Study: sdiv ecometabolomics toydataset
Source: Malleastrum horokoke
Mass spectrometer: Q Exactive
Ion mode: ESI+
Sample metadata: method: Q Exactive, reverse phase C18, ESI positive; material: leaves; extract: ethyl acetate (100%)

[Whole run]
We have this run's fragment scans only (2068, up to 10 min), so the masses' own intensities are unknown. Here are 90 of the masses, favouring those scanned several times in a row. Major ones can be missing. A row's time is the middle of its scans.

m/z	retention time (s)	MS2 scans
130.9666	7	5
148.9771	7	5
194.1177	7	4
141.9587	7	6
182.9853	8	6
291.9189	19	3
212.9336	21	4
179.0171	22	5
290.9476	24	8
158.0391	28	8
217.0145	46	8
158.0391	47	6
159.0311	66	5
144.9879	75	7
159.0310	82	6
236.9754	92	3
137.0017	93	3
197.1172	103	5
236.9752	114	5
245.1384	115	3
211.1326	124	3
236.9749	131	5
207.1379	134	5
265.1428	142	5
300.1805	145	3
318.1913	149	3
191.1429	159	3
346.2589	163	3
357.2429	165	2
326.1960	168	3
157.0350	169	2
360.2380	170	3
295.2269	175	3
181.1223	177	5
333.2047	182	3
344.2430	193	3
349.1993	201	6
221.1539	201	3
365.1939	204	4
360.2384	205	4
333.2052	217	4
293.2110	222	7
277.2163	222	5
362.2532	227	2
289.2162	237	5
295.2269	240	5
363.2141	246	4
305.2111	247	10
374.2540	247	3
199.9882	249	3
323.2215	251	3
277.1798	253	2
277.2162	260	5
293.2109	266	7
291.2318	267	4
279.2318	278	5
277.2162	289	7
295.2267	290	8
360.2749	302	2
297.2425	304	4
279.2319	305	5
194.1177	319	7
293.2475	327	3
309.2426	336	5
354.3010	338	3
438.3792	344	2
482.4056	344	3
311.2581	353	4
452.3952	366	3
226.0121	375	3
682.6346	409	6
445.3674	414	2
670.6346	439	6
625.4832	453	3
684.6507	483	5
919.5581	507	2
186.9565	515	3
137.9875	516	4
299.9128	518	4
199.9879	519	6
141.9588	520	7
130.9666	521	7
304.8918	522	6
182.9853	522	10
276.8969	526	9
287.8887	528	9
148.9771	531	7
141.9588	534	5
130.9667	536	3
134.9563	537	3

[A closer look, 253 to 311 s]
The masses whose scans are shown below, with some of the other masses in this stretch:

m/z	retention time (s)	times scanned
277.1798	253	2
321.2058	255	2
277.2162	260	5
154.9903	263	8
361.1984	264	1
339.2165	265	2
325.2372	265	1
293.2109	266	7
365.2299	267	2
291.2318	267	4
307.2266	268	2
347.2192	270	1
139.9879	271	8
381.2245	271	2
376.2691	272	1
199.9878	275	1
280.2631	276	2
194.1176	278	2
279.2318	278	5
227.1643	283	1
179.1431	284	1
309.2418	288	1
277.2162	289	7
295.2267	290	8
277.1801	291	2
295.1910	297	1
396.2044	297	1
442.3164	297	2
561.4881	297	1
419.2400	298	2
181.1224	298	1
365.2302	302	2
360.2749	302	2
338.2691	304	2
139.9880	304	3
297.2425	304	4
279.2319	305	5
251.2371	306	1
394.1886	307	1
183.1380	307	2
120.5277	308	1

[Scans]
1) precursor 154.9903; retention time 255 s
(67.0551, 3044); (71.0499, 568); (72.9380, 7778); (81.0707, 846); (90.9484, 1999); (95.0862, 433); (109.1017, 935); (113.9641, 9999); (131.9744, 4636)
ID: Probably not a sample metabolite as such: iron adduct ion, FeC4H7N2O+.

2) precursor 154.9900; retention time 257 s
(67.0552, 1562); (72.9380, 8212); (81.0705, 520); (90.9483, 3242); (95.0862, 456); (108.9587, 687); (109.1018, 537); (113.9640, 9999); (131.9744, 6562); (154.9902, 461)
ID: Likely inorganic or metal-containing ion.

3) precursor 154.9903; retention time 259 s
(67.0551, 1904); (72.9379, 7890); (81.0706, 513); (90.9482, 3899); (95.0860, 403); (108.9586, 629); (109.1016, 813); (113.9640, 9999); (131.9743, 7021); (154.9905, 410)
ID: Likely inorganic or metal-containing ion.

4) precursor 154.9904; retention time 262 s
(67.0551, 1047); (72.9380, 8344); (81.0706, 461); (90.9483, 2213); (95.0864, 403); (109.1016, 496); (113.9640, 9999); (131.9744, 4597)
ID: Likely inorganic or metal-containing ion.

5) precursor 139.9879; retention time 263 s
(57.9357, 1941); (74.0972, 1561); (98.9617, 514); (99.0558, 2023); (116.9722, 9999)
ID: Likely inorganic or metal-containing ion. A better scan would help confirm this.

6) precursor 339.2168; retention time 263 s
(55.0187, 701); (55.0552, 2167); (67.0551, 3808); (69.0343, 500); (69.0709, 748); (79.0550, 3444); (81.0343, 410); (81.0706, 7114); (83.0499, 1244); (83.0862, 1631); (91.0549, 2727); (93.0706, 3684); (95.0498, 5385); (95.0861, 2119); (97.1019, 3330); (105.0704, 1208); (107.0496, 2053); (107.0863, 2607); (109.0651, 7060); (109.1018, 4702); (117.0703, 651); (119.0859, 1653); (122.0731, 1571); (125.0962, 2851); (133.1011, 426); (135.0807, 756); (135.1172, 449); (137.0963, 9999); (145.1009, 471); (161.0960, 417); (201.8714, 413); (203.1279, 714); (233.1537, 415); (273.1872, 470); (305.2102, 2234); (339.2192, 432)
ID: Ion C19H31O5+, likely [M+H]+ of C19H30O5; structure open.

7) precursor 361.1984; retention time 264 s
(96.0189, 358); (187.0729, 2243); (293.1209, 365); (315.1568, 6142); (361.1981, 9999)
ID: Elutes with scan 6, and together they fit one molecule, C19H30O5, as [M+H]+ there and [M+Na]+ here. So this ion is probably C19H30NaO5+.

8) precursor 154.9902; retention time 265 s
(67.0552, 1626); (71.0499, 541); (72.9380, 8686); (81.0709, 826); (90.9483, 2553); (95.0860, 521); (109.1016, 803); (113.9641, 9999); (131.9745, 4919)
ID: Likely inorganic or metal-containing ion.

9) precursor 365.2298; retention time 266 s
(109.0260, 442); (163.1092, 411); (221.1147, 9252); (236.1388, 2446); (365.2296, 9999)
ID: Ion C19H34NaO5+, likely [M+Na]+ of C19H34O5; structure open.

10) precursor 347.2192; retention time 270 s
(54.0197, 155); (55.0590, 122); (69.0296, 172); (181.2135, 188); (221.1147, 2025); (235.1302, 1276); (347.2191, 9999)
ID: Tentative composition C19H32NaO4+.

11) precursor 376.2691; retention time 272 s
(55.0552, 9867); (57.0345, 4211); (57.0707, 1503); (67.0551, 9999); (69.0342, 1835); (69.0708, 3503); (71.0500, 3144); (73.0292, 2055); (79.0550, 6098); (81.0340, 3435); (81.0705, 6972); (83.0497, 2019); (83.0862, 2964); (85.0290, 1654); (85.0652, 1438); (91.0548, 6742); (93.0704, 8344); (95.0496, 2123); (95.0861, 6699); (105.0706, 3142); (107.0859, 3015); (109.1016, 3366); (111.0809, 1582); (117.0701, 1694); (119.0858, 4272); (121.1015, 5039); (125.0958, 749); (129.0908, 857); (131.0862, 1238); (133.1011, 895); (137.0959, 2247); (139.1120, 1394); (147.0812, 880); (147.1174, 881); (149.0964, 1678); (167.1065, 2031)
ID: Ion C19H38NO6+, likely [M+NH4]+ of C19H34O6; structure open.

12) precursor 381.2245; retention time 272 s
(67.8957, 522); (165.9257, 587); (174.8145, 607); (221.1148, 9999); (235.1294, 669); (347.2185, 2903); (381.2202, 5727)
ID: Appears at about the same time as scan 11, and together they fit one molecule, C19H34O6, as [M+NH4]+ there and [M+Na]+ here. Without that clue: No confident formula. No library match.

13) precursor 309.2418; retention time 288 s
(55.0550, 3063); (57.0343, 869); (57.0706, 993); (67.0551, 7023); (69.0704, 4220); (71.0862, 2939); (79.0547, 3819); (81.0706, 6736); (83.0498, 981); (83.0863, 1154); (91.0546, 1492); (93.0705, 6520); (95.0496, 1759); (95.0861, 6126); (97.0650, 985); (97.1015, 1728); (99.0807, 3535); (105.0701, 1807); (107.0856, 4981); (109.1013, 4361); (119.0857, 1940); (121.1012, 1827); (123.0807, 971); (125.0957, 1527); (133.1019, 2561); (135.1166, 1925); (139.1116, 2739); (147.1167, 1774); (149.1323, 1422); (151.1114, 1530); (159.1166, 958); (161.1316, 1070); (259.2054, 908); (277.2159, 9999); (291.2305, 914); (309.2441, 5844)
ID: Losses from the precursor: CH4O to 277.2159. A weak lead: FA 18:3;O methyl ester, C19H32O3, [M+H]+.

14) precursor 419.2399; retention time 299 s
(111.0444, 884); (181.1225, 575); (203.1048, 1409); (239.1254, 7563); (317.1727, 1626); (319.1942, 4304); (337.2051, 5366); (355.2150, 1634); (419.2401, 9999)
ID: Ion C22H36NaO6+, likely [M+Na]+ of C22H36O6; structure open. A better scan would help confirm this.

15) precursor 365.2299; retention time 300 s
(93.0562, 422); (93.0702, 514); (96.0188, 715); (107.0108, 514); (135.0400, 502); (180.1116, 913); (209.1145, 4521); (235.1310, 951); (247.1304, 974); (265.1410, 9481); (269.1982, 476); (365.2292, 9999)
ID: Tentative composition C19H34NaO5+.

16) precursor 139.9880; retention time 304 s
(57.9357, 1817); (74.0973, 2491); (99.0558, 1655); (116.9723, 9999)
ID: Likely inorganic or metal-containing ion. A better scan would help confirm this.

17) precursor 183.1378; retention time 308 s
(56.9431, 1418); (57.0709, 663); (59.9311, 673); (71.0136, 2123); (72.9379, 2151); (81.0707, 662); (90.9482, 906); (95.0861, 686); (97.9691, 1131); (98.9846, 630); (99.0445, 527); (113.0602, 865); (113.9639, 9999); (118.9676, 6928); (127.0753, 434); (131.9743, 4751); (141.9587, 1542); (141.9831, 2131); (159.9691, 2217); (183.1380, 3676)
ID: Ion C11H19O2+, likely [M+H]+ of C11H18O2; structure open. Some main peaks are unassigned, so the spectrum may be mixed.

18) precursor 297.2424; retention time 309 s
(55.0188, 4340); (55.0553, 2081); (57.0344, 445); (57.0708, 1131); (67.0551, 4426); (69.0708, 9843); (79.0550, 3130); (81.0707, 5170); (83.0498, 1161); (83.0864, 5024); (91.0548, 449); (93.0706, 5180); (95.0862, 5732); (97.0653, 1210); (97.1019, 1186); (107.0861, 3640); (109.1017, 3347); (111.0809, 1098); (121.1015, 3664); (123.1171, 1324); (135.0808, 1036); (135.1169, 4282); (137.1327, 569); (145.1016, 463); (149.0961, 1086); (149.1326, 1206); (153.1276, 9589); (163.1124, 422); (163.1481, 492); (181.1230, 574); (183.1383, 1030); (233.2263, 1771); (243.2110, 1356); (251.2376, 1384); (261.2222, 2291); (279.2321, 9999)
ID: Losses from the precursor: H2O to 279.2321, 2 H2O to 261.2222, CH2O2 to 251.2376, CH2O2 + H2O to 233.2263. Likely the lipid FA 18:2;O (C18H32O3, [M+H]+).

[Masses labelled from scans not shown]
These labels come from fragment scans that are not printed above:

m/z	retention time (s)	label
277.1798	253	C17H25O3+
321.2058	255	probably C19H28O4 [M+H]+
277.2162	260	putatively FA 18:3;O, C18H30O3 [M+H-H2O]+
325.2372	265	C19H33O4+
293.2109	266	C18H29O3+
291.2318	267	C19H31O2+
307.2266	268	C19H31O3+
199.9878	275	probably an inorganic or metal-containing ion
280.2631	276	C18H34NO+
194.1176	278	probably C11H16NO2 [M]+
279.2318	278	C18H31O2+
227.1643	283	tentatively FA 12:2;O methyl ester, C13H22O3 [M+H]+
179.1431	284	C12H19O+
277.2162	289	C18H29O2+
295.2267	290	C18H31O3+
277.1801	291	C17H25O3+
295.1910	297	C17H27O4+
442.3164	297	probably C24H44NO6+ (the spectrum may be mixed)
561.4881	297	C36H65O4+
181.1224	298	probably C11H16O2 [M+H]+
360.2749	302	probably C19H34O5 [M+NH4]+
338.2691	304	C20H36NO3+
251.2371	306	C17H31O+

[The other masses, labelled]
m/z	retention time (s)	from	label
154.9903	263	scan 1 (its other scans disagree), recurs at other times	probably an iron adduct ion (perhaps background, or a peak's tail)
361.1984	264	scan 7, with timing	probably [M+Na]+ of the molecule that gives 339.2165 (C19H30O5)
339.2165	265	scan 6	probably C19H30O5 [M+H]+
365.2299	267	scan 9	probably C19H34O5 [M+Na]+
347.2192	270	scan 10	tentatively C19H32NaO4+
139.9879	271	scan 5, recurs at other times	probably an inorganic or metal-containing ion (perhaps background, or a peak's tail)
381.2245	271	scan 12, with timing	probably [M+Na]+ of the molecule that gives 376.2691 (C19H34O6)
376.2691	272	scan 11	probably C19H34O6 [M+NH4]+
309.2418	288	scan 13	tentatively FA 18:3;O methyl ester, C19H32O3 [M+H]+
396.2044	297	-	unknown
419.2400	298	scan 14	probably C22H36O6 [M+Na]+
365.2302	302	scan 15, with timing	probably [M+Na]+ of the molecule that gives 360.2749 (C19H34O5)
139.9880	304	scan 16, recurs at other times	probably an inorganic or metal-containing ion (perhaps background, or a peak's tail)
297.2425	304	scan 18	likely FA 18:2;O, C18H32O3 [M+H]+
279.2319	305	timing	probably [M+H-H2O]+ of the molecule that gives 297.2425 (likely FA 18:2;O)
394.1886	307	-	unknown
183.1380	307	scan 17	probably C11H18O2 [M+H]+ (the spectrum may be mixed)
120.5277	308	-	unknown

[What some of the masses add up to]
- At 265 s, 2 masses probably come from one molecule, C19H30O5: 339.2165 [M+H]+ and 361.1984 [M+Na]+.
- At 272 s, 2 masses probably come from one molecule, C19H34O6: 376.2691 [M+NH4]+ and 381.2245 [M+Na]+.
- At 302 s, 2 masses probably come from one molecule, C19H34O5: 360.2749 [M+NH4]+ and 365.2302 [M+Na]+.
- At 304 s, 2 masses probably come from one molecule, likely FA 18:2;O (C18H32O3): 297.2425 [M+H]+ and 279.2319 [M+H-H2O]+.